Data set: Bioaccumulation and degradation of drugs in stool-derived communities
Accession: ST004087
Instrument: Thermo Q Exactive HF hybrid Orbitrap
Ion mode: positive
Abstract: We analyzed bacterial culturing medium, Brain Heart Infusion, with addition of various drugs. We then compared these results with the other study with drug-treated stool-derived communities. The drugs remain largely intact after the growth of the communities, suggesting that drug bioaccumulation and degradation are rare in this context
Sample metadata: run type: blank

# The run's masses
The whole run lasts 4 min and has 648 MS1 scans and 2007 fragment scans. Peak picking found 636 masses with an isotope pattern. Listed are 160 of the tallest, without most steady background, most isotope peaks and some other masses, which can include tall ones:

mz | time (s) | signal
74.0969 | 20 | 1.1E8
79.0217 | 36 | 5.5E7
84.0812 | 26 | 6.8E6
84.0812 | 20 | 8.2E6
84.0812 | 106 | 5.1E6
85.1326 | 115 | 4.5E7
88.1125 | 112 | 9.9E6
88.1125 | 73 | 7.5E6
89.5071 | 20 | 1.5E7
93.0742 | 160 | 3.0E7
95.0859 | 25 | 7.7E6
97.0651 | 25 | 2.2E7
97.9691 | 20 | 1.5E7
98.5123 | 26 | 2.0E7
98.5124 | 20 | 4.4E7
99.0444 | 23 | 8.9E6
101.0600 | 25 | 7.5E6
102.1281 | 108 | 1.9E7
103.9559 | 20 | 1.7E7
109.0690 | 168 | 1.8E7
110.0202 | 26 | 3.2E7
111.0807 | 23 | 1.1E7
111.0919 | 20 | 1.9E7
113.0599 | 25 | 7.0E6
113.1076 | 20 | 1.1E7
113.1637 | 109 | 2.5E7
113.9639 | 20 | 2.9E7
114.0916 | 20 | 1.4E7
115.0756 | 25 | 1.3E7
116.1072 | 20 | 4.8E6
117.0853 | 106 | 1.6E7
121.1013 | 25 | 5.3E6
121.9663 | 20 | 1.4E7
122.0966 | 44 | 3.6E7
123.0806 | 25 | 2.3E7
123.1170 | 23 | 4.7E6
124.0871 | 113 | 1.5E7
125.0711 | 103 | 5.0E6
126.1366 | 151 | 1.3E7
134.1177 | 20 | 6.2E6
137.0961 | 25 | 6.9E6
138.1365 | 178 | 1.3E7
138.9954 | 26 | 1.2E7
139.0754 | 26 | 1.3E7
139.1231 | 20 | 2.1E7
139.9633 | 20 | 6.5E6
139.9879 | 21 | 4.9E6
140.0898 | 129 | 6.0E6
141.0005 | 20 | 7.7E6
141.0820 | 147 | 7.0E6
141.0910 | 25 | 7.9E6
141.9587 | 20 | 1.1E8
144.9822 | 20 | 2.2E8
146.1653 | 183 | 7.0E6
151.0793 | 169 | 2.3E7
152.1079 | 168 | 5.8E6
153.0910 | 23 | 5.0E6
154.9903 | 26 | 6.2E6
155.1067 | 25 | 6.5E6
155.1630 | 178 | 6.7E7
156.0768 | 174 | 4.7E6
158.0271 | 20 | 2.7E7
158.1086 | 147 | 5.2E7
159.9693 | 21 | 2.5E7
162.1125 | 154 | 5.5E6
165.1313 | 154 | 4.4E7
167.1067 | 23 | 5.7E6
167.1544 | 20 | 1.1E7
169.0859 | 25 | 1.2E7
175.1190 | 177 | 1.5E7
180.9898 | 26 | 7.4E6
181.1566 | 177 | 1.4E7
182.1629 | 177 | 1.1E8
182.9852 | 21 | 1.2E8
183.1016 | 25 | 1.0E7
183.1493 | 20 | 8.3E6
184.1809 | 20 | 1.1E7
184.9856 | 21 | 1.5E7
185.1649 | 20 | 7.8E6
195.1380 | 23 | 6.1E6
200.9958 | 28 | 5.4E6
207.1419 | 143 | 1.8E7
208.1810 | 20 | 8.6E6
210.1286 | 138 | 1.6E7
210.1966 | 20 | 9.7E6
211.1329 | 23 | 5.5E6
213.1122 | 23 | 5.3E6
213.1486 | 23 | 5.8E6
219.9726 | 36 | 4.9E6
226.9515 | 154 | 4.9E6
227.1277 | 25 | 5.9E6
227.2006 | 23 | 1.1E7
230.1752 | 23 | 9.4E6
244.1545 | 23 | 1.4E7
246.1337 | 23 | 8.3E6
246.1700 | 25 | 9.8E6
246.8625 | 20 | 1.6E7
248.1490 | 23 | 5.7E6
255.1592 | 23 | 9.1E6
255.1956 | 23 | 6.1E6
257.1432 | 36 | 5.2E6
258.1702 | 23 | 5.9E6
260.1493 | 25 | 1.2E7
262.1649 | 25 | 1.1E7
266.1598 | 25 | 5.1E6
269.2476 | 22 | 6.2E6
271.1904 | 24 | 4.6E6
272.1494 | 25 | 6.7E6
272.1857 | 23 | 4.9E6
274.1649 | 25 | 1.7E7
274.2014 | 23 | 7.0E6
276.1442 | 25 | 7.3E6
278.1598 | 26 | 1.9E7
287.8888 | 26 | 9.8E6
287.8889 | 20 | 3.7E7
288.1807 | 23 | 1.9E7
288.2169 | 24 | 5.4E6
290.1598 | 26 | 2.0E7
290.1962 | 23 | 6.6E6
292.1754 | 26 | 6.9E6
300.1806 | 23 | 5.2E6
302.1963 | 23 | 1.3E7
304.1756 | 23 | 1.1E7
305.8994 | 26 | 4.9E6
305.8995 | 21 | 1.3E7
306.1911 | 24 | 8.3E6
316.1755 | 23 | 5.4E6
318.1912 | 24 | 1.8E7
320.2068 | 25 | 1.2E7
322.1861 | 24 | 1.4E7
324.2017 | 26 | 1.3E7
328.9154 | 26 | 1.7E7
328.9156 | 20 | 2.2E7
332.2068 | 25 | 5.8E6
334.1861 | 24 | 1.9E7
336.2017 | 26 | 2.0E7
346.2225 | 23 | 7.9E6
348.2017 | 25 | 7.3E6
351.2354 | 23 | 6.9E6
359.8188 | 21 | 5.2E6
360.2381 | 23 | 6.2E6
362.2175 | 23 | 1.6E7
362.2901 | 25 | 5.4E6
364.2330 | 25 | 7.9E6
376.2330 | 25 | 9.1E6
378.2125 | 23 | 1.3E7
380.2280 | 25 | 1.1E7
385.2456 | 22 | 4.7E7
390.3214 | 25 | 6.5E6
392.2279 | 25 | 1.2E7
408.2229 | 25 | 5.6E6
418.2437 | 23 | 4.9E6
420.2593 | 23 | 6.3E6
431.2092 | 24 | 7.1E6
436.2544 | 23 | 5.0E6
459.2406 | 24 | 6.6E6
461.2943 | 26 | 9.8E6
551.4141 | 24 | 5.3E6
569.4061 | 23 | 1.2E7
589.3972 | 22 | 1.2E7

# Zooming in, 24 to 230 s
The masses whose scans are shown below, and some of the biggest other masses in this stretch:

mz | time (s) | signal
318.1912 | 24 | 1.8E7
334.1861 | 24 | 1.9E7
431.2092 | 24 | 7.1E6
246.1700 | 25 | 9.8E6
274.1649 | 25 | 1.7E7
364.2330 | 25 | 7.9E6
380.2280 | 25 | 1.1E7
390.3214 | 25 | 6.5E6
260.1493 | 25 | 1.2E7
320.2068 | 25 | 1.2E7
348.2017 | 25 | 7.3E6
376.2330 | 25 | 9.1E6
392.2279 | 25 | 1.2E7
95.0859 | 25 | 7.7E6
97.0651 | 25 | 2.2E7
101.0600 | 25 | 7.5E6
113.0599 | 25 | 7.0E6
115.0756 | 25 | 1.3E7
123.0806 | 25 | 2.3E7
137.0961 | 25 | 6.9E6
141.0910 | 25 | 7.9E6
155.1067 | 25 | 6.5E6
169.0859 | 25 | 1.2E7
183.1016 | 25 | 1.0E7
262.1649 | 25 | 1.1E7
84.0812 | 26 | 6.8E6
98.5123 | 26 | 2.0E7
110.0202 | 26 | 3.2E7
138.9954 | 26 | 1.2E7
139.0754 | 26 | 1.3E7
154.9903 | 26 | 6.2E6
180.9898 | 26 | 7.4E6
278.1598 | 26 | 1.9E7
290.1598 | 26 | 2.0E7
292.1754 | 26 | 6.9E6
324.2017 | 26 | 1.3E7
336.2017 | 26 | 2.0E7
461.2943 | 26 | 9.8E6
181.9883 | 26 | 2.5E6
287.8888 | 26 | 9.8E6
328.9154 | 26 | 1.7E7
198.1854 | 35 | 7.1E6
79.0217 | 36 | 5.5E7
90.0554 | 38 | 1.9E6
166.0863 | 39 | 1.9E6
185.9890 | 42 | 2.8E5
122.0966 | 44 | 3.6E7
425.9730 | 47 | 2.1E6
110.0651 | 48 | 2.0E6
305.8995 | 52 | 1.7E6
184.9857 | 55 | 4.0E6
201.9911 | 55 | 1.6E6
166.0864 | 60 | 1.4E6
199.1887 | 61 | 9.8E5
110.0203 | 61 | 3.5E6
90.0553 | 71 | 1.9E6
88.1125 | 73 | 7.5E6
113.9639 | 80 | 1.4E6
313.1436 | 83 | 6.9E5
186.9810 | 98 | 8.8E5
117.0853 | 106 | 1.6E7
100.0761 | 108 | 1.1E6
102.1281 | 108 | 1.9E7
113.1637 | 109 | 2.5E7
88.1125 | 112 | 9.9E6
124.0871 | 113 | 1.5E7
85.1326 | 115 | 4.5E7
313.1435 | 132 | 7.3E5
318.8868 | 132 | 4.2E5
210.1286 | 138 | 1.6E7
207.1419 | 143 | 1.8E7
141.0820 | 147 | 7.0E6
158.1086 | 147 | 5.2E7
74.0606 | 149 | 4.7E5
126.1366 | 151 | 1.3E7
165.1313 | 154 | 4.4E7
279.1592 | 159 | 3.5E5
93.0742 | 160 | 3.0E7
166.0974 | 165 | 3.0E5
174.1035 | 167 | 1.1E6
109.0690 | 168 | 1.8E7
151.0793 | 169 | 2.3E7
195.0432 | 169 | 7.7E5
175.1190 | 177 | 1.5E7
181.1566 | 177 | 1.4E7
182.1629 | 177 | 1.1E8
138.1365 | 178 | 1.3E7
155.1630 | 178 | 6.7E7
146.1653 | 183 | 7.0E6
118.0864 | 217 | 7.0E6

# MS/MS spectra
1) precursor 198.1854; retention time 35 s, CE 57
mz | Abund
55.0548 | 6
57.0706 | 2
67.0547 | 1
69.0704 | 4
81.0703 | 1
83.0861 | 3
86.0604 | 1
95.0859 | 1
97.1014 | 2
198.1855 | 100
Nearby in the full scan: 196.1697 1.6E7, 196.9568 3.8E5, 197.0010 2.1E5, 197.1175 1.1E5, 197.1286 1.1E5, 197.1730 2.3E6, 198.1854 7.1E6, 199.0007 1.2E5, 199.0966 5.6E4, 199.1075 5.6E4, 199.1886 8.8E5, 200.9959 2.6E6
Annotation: [M+H]+ of C12H23NO; best candidate, uncertain: Azacyclotridecan-2-one, O=C1CCCCCCCCCCCN1.
Ranked candidates for C12H23NO [M+H]+: Azacyclotridecan-2-one, O=C1CCCCCCCCCCCN1, p=61%; none of these, p=39%
Fragment ions: 55.0548: C4H7+; 57.0706: C4H9+; 67.0547: C5H7+; 69.0704: C5H9+; 81.0703: C6H9+; 83.0861: C6H11+; 86.0604: C4H8NO+; 95.0859: C7H11+; 97.1014: C7H13+; 198.1855: C12H24NO+ (precursor)

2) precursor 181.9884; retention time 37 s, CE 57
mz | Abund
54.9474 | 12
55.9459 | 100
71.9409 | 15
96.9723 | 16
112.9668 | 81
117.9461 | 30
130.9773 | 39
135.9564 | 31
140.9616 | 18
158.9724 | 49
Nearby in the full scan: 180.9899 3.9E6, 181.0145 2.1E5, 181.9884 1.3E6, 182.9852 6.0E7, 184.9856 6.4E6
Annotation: Likely inorganic or metal-containing ion.

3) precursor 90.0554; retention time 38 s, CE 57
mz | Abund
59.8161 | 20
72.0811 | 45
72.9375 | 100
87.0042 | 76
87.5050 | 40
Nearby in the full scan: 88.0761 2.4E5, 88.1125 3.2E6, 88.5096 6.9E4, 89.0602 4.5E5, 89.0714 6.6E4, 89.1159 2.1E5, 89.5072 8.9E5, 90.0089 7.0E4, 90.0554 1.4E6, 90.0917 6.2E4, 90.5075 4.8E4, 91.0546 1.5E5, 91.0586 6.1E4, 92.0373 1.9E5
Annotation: Best ion formula, uncertain: C3H8NO2+. Much of the strong signal is not assigned to this ion.

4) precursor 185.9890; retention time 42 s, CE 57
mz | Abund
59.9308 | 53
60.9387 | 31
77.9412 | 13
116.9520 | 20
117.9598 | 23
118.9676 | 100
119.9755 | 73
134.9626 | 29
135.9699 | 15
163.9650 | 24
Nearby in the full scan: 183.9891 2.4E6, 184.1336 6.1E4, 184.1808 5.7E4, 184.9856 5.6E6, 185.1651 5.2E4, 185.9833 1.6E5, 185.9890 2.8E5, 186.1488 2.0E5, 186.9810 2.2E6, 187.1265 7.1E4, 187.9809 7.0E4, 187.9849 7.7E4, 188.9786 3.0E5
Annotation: Likely inorganic or metal-containing ion. The spectrum may be mixed.

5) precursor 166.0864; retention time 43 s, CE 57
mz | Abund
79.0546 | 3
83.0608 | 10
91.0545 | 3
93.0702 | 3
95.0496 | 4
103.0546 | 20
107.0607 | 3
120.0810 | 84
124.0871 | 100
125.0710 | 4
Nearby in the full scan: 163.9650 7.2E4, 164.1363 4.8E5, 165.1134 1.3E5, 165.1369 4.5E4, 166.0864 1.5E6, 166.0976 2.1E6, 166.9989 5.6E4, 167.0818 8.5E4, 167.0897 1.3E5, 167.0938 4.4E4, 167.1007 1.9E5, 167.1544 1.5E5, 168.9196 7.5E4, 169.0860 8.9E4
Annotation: Likely Phenylalanine, NC(Cc1ccccc1)C(=O)O (C9H11NO2, [M+H]+). Class: Carboxylic acids and derivatives. The spectrum may be mixed.
Ranked candidates for C9H11NO2 [M+H]+: Phenylalanine, NC(Cc1ccccc1)C(=O)O, p=89%; none of these, p=11%
Fragment ions: 95.0496: C6H7O+; 103.0546: C8H7+; 120.0810: C8H10N+ phenylalanine immonium

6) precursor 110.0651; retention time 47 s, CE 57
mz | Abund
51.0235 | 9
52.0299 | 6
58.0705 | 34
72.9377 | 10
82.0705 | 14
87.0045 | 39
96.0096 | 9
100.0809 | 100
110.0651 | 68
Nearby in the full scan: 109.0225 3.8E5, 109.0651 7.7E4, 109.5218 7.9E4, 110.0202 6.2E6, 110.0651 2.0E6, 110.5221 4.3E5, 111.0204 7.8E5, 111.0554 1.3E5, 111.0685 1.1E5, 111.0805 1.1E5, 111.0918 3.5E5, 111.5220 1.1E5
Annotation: Unknown. The spectrum may be mixed.

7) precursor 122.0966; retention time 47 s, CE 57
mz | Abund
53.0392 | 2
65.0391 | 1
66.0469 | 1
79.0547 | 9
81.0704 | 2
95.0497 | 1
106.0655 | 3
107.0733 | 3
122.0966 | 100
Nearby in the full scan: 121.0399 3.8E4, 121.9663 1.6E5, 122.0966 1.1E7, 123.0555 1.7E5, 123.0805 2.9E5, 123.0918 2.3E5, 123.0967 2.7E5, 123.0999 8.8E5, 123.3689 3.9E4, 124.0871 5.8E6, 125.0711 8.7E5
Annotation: [M+H]+ of C8H11N; best candidate, uncertain: 2,4,6-Trimethylpyridine, Cc1cc(C)nc(C)c1. Class: Pyridines and derivatives.
Ranked candidates for C8H11N [M+H]+: 2,4,6-Trimethylpyridine, Cc1cc(C)nc(C)c1, p=51%; 2,3,6-trimethylpyridine, Cc1ccc(C)c(C)n1, p=6%; none of these, p=43%
Fragment ions: 53.0392: C4H5+; 65.0391: C5H5+; 79.0547: C6H7+; 81.0704: C6H9+; 106.0655: C7H8N+; 107.0733: C7H9N+•; 122.0966: C8H12N+ (precursor)

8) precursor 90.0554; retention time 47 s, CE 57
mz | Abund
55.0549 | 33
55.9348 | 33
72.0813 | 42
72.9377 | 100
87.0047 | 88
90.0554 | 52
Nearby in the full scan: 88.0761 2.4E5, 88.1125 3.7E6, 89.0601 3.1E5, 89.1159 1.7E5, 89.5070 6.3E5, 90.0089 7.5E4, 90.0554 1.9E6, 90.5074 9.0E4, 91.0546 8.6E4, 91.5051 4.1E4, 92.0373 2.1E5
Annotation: Best ion formula, uncertain: C3H8NO2+. Much of the strong signal is not assigned to this ion.

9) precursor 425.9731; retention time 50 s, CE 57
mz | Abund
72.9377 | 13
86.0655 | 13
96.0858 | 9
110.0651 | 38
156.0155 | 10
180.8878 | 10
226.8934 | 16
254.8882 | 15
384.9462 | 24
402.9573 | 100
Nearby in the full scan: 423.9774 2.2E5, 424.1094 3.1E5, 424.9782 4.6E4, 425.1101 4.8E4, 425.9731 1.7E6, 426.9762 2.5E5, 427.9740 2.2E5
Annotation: Likely inorganic or metal-containing ion.

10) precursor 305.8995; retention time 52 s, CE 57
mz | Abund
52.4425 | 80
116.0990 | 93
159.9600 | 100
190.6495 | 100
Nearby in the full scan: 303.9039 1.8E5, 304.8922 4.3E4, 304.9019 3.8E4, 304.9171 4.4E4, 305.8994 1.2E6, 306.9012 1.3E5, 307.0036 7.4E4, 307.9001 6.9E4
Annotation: Likely inorganic or metal-containing ion. A better scan would help confirm this.

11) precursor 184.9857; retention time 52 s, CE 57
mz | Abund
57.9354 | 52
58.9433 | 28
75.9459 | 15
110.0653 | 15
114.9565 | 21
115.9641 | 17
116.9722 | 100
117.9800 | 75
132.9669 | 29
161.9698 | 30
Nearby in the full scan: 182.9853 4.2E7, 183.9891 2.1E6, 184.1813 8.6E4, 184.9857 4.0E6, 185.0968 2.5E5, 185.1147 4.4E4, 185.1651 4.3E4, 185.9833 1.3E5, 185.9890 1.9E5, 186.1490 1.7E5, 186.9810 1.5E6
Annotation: Likely inorganic or metal-containing ion.

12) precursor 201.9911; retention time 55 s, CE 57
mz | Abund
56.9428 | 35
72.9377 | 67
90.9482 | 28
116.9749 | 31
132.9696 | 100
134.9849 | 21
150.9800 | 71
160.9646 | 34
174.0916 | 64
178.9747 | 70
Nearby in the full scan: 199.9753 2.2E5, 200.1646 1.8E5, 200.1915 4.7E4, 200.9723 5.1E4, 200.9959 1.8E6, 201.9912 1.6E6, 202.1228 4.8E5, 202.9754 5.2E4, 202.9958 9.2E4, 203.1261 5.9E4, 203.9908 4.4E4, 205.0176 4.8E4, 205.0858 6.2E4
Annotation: Likely inorganic or metal-containing ion.

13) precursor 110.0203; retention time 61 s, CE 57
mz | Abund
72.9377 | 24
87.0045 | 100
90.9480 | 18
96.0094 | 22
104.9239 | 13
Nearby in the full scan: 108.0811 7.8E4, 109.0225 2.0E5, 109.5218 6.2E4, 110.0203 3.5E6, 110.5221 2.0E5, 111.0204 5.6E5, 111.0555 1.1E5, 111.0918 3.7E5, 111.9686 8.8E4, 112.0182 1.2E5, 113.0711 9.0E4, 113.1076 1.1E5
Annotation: Likely inorganic or metal-containing ion. A better scan would help confirm this.

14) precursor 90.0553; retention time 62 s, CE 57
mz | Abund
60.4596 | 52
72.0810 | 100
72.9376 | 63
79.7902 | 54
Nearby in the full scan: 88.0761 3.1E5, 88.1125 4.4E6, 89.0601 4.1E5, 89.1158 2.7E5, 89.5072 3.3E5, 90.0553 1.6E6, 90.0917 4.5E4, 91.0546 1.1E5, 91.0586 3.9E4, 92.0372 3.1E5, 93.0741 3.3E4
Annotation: Best ion formula, uncertain: C3H8NO2+. Much of the strong signal is not assigned to this ion.

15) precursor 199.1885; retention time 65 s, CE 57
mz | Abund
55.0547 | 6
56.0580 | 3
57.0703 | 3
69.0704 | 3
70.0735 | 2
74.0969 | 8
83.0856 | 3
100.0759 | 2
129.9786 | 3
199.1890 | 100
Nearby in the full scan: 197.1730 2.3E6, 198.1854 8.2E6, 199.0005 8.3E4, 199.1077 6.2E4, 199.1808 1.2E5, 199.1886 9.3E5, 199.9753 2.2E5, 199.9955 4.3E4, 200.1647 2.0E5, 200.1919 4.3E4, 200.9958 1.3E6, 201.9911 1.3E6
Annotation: Likely Azacyclotridecan-2-one, O=C1CCCCCCCCCCCN1 (C12H23NO, [M+H]+). The selected precursor is its M+1 isotope peak.

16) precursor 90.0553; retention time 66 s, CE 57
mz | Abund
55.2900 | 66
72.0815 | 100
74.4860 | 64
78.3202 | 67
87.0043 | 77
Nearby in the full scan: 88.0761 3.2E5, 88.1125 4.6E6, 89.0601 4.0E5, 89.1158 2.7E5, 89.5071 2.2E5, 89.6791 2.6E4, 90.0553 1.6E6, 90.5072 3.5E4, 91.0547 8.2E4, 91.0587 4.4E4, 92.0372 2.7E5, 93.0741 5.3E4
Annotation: The ion is C3H8NO2+. Much of the strong signal is not assigned to this ion.

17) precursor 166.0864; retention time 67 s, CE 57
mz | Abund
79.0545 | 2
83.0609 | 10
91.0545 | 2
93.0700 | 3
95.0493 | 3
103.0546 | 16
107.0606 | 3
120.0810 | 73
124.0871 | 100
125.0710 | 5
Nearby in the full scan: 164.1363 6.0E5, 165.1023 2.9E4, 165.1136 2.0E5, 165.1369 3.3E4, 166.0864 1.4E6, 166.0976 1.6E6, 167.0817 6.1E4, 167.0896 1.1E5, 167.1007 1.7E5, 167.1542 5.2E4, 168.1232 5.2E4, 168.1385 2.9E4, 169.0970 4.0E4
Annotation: Likely Phenylalanine, NC(Cc1ccccc1)C(=O)O (C9H11NO2, [M+H]+). The spectrum may be mixed.

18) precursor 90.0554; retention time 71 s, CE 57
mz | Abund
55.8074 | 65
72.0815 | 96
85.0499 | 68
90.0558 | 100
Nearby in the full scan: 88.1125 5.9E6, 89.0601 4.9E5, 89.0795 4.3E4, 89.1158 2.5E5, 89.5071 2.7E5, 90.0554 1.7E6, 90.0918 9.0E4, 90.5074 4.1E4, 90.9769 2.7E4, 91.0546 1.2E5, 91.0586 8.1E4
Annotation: Best ion formula, uncertain: C3H8NO2+. A better scan would help confirm this. Much of the strong signal is not assigned to this ion.

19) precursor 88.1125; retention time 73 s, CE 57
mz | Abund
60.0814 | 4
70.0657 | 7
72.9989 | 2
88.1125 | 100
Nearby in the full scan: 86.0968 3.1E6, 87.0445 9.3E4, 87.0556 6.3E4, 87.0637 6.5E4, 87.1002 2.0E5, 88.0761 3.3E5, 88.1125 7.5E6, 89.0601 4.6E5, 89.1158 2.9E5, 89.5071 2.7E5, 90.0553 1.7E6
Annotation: Likely formula C5H13N ([M+H]+, ion C5H14N+).

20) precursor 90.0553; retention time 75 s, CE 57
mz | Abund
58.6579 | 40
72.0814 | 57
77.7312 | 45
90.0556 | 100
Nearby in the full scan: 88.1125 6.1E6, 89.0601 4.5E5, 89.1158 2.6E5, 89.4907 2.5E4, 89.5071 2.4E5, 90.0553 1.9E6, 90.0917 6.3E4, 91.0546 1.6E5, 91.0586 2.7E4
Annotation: Best ion formula, uncertain: C3H8NO2+. A better scan would help confirm this.

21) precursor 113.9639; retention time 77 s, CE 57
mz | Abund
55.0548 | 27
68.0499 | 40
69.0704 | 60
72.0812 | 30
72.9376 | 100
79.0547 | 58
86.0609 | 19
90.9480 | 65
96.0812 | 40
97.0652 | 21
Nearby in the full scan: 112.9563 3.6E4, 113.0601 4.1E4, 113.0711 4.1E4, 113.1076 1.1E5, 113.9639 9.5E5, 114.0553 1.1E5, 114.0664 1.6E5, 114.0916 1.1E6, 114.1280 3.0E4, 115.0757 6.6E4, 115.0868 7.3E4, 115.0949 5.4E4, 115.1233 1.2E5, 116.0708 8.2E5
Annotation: Probably not a sample metabolite as such: iron adduct ion, FeC2H4NO+. The spectrum may be mixed.

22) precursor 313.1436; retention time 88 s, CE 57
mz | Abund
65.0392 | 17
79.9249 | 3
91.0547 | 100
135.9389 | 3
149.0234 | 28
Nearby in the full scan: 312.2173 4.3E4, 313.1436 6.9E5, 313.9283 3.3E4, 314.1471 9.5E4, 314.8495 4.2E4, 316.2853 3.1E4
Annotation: Likely Benzyl butyl phthalate, CCCCOC(=O)c1ccccc1C(=O)OCc1ccccc1 or a close isomer (C19H20O4, [M+H]+). Class: Benzene and substituted derivatives.
Fragment ions: 65.0392: C5H5+; 91.0547: C7H7+; 149.0234: C8H5O3+

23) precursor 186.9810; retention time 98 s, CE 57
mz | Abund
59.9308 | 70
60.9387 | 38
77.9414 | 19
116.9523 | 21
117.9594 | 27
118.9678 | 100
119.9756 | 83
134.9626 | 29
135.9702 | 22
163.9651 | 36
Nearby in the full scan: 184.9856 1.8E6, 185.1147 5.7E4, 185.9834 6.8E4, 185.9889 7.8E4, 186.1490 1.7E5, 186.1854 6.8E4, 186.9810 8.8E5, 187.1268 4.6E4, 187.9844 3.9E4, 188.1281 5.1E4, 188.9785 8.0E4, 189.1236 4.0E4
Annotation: Likely inorganic or metal-containing ion.

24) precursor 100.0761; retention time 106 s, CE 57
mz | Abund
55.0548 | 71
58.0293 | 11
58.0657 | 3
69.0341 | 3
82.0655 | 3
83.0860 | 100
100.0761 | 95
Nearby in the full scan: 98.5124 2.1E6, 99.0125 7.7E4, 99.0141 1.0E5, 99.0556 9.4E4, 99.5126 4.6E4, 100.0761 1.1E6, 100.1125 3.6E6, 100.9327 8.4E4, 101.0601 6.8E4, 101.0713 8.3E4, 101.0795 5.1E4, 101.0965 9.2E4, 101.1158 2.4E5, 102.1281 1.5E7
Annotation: The ion is C5H10NO+. The spectrum may be mixed.

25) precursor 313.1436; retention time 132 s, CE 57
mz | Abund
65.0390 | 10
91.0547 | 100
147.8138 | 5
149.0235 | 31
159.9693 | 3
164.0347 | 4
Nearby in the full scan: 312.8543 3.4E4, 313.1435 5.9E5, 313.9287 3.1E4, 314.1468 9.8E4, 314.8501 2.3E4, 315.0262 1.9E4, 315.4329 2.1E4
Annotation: Likely Benzyl butyl phthalate, CCCCOC(=O)c1ccccc1C(=O)OCc1ccccc1 or a close isomer (C19H20O4, [M+H]+). Class: Benzene and substituted derivatives.
Fragment ions: 65.0390: C5H5+; 91.0547: C7H7+; 149.0235: C8H5O3+

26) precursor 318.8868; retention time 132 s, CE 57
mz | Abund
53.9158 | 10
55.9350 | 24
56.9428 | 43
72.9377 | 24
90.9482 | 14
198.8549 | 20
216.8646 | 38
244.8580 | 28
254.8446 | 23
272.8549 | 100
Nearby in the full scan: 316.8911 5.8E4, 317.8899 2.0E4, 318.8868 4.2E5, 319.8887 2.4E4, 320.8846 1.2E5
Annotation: Likely inorganic or metal-containing ion.

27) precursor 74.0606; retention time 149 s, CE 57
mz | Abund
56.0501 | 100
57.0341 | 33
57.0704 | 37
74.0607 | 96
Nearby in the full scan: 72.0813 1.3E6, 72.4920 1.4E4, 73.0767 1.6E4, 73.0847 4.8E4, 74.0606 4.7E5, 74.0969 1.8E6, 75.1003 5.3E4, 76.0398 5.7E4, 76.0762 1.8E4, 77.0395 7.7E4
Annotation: Best ion formula, uncertain: C3H8NO+. The spectrum may be mixed.
Ranked candidates for C3H7NO [M+H]+: 2-aminoprop-2-en-1-ol, C=C(N)CO, p=15%; N-Methylacetamide, CNC(C)=O, p=11%; Propanamide, CCC(N)=O, p=9%; 3-aminoprop-2-en-1-ol, NC=CCO, p=8%; Aminoacetone, CC(=O)CN, p=7%; none of these, p=50%
Fragment ions: 56.0501: C3H6N+; 57.0341: C3H5O+; 74.0607: C3H8NO+ (precursor)

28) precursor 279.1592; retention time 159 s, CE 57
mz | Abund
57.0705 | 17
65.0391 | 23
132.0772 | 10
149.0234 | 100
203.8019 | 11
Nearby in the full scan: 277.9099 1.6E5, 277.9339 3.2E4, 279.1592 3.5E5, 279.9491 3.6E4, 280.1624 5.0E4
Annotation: Likely formula C16H22O4 ([M+H]+, ion C16H23O4+).
Ranked candidates for C16H22O4 [M+H]+: O=C1CCC2(CC1)OOC1(O2)C2CC3CC(C2)CC1C3, p=42%; Dibutyl phthalate, CCCCOC(=O)c1ccccc1C(=O)OCCCC, p=29%; Diisobutyl phthalate, CC(C)COC(=O)c1ccccc1C(=O)OCC(C)C, p=12%; none of these, p=17%
Fragment ions: 57.0705: C4H9+; 65.0391: C5H5+; 149.0234: C8H5O3+

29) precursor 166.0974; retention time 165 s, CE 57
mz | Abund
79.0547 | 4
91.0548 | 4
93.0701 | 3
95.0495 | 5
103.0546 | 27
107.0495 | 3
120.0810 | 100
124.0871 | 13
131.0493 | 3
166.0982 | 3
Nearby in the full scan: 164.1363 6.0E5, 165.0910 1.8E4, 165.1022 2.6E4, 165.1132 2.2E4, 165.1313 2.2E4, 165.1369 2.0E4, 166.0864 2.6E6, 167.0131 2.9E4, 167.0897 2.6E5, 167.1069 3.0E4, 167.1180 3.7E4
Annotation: Likely formula C8H11N3O ([M+H]+, ion C8H12N3O+). The spectrum may be mixed.

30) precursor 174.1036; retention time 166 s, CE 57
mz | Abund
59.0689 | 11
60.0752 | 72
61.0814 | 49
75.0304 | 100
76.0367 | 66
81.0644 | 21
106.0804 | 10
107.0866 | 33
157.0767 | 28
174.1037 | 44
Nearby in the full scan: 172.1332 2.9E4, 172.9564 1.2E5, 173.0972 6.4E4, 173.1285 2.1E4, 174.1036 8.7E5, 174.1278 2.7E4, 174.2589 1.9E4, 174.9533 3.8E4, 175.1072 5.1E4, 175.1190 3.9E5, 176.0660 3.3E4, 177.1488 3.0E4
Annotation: Mass differences fit NH3 to 157.0767. Small ions: 157.0767 C10H9N2+.

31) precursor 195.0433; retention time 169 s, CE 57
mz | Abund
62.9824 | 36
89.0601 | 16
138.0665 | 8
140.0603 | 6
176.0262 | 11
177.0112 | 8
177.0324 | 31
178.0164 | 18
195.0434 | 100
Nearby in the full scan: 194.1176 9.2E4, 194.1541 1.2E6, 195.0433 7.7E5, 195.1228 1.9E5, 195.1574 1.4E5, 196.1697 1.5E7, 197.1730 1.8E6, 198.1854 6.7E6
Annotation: Mass differences fit NH3 to 178.0164, H2O to 177.0324. Small ions: 89.0601 C4H9O2+. Possible markers: 89.0601 (polyethylene glycol unit).

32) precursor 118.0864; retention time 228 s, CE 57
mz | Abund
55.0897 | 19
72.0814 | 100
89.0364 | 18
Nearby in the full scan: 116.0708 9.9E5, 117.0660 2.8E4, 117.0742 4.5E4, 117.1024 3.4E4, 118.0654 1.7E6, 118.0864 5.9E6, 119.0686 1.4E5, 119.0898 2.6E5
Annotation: The ion is C5H12NO2+. Class: Carboxylic acids and derivatives. A better scan would help confirm this.
Fragment ions: 72.0814: C4H10N+

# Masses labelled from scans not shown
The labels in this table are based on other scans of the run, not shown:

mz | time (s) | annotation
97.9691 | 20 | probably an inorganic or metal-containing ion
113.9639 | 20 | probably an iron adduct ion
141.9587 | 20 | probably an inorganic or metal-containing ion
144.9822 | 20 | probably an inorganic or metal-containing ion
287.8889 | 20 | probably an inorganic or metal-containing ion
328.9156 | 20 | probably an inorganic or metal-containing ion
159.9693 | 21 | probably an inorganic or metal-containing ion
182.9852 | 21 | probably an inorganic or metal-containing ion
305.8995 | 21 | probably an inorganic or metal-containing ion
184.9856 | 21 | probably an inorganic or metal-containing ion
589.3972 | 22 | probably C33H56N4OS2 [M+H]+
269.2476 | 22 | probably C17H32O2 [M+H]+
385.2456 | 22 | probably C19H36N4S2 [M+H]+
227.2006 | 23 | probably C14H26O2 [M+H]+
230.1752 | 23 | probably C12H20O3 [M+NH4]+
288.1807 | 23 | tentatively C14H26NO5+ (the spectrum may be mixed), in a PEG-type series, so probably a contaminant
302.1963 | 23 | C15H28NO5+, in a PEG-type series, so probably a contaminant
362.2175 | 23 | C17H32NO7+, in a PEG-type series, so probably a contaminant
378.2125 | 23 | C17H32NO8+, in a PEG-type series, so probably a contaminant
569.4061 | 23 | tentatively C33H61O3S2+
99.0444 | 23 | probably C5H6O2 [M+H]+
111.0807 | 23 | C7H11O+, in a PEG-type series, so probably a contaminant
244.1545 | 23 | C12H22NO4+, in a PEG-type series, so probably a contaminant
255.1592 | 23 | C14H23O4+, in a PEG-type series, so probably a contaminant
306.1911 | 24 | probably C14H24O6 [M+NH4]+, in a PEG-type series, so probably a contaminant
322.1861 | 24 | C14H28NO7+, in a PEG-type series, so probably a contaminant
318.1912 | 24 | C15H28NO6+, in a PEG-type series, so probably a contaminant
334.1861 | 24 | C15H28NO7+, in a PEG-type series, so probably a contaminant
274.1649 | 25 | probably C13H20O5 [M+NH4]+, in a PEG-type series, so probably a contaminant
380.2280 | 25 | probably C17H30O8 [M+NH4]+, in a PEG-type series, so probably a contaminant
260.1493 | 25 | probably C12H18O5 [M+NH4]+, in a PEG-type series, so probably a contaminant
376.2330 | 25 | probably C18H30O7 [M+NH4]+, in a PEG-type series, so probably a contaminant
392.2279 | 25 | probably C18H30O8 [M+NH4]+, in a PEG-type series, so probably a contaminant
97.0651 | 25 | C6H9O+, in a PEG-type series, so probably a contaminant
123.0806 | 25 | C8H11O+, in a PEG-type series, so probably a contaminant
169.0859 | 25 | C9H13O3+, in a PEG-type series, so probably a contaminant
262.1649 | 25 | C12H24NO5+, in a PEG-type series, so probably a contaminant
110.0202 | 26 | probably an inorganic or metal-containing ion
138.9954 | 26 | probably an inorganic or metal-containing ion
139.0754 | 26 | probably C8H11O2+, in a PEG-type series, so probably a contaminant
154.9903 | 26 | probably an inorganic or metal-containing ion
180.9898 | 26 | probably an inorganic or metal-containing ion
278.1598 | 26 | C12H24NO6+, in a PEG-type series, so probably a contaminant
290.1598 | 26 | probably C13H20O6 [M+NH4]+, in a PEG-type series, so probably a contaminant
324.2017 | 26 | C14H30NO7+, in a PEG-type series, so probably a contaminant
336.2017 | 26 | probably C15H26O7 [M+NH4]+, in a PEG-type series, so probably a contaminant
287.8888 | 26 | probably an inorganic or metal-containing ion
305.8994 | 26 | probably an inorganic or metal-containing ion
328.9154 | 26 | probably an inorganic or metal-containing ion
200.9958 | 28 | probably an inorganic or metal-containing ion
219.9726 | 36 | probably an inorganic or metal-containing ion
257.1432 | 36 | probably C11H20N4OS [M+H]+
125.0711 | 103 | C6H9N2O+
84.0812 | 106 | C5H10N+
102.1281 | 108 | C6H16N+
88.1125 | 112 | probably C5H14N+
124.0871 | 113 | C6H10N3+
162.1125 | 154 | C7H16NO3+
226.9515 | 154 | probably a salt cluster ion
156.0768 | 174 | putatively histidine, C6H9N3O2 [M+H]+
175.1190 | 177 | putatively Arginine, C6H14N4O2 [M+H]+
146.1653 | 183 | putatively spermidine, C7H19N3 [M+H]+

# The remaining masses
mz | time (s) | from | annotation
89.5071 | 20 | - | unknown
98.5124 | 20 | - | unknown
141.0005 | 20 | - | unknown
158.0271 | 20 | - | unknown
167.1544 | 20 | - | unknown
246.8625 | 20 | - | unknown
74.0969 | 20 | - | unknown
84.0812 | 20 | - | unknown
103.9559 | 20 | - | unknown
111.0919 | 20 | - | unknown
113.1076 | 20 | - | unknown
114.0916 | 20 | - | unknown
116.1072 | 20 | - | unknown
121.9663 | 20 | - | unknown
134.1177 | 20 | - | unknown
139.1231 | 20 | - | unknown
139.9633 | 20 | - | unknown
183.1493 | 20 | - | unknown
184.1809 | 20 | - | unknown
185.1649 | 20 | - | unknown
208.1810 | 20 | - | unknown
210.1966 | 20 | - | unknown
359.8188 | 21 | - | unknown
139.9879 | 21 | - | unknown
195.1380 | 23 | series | likely an ethoxylated polymer, in a series 44.026 Da apart in neutral mass
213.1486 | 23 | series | likely an ethoxylated polymer, in a series 44.026 Da apart in neutral mass
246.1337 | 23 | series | likely an ethoxylated polymer, in a series 44.026 Da apart in neutral mass
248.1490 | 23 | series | likely an ethoxylated polymer, in a series 44.026 Da apart in neutral mass
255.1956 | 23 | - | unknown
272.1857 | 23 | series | likely an ethoxylated polymer, in a series 44.026 Da apart in neutral mass
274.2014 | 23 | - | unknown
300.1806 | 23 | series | likely an ethoxylated polymer, in a series 44.026 Da apart in neutral mass
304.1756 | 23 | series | likely an ethoxylated polymer, in a series 44.026 Da apart in neutral mass
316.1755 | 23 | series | likely an ethoxylated polymer, in a series 44.026 Da apart in neutral mass
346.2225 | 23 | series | likely an ethoxylated polymer, in a series 44.026 Da apart in neutral mass
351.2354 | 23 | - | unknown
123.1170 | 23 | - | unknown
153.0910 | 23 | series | likely an ethoxylated polymer, in a series 44.026 Da apart in neutral mass
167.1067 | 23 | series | likely an ethoxylated polymer, in a series 44.026 Da apart in neutral mass
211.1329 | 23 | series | likely an ethoxylated polymer, in a series 44.026 Da apart in neutral mass
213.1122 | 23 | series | likely an ethoxylated polymer, in a series 44.026 Da apart in neutral mass
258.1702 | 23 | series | likely an ethoxylated polymer, in a series 44.026 Da apart in neutral mass
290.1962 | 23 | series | likely an ethoxylated polymer, in a series 44.026 Da apart in neutral mass
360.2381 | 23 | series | likely an ethoxylated polymer, in a series 44.026 Da apart in neutral mass
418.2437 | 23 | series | likely an ethoxylated polymer, in a series 44.026 Da apart in neutral mass
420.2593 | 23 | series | likely an ethoxylated polymer, in a series 44.026 Da apart in neutral mass
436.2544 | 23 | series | likely an ethoxylated polymer, in a series 44.026 Da apart in neutral mass
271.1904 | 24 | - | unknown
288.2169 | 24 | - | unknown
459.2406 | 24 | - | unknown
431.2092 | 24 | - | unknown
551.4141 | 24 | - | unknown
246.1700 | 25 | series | likely an ethoxylated polymer, in a series 44.026 Da apart in neutral mass
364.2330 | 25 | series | likely an ethoxylated polymer, in a series 44.026 Da apart in neutral mass
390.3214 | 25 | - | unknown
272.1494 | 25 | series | likely an ethoxylated polymer, in a series 44.026 Da apart in neutral mass
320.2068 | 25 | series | likely an ethoxylated polymer, in a series 44.026 Da apart in neutral mass
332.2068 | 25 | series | likely an ethoxylated polymer, in a series 44.026 Da apart in neutral mass
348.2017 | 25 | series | likely an ethoxylated polymer, in a series 44.026 Da apart in neutral mass
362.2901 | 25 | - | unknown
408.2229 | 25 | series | likely an ethoxylated polymer, in a series 44.026 Da apart in neutral mass
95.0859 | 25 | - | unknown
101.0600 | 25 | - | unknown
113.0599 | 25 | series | likely an ethoxylated polymer, in a series 44.026 Da apart in neutral mass
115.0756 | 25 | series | likely an ethoxylated polymer, in a series 44.026 Da apart in neutral mass
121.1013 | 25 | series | likely an ethoxylated polymer, in a series 44.026 Da apart in neutral mass
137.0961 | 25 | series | likely an ethoxylated polymer, in a series 44.026 Da apart in neutral mass
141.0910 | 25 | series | likely an ethoxylated polymer, in a series 44.026 Da apart in neutral mass
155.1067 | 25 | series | likely an ethoxylated polymer, in a series 44.026 Da apart in neutral mass
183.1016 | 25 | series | likely an ethoxylated polymer, in a series 44.026 Da apart in neutral mass
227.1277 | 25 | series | likely an ethoxylated polymer, in a series 44.026 Da apart in neutral mass
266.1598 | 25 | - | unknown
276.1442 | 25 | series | likely an ethoxylated polymer, in a series 44.026 Da apart in neutral mass
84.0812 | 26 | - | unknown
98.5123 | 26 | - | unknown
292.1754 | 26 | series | likely an ethoxylated polymer, in a series 44.026 Da apart in neutral mass
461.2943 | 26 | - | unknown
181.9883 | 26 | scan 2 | probably an inorganic or metal-containing ion
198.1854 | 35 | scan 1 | tentatively Azacyclotridecan-2-one, C12H23NO [M+H]+, usually a lab contaminant
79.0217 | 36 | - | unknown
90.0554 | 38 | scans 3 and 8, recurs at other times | tentatively C3H8NO2+ (the spectrum may be mixed) (perhaps background, or a peak's tail)
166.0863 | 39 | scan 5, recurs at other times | likely Phenylalanine, C9H11NO2 [M+H]+ (the spectrum may be mixed) (perhaps background, or a peak's tail)
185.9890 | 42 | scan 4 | probably an inorganic or metal-containing ion
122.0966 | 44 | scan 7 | tentatively 2,4,6-Trimethylpyridine, C8H11N [M+H]+, usually a lab contaminant
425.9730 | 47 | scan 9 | probably an inorganic or metal-containing ion
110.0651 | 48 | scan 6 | unknown
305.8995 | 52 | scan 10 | probably an inorganic or metal-containing ion
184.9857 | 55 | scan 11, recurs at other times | probably an inorganic or metal-containing ion (perhaps background, or a peak's tail)
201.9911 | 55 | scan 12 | probably an inorganic or metal-containing ion
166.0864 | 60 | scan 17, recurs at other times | likely Phenylalanine, C9H11NO2 [M+H]+ (the spectrum may be mixed) (perhaps background, or a peak's tail)
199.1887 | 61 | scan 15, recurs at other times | perhaps an isotope peak of C12H24NO+ (perhaps background, or a peak's tail)
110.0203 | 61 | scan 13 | probably an inorganic or metal-containing ion
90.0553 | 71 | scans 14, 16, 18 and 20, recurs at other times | tentatively C3H8NO2+ (the spectrum may be mixed) (perhaps background, or a peak's tail)
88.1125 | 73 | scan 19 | probably C5H13N [M+H]+
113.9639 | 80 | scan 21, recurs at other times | probably an iron adduct ion (perhaps background, or a peak's tail)
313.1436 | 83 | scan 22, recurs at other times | likely Benzyl butyl phthalate or an isomer, C19H20O4 [M+H]+, usually a lab contaminant (perhaps background, or a peak's tail)
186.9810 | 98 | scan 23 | probably an inorganic or metal-containing ion
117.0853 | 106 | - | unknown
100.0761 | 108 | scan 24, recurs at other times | probably C5H10NO+ (the spectrum may be mixed) (perhaps background, or a peak's tail)
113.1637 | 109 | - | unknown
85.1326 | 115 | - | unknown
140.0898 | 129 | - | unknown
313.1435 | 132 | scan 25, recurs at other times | likely Benzyl butyl phthalate or an isomer, C19H20O4 [M+H]+, usually a lab contaminant (perhaps background, or a peak's tail)
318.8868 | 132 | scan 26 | probably an inorganic or metal-containing ion
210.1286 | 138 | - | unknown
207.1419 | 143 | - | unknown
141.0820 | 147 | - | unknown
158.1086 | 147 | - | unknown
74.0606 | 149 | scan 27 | tentatively C3H8NO+ (the spectrum may be mixed)
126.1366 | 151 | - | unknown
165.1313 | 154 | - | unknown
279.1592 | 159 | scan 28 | probably C16H22O4 [M+H]+
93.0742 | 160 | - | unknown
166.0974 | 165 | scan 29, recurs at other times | probably C8H11N3O [M+H]+ (the spectrum may be mixed) (perhaps background, or a peak's tail)
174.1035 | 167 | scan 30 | unknown
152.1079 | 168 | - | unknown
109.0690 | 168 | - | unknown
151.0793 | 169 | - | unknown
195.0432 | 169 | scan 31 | unknown
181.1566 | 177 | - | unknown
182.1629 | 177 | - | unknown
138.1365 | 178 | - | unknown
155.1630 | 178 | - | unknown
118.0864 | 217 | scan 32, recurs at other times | probably C5H12NO2+ (perhaps background, or a peak's tail)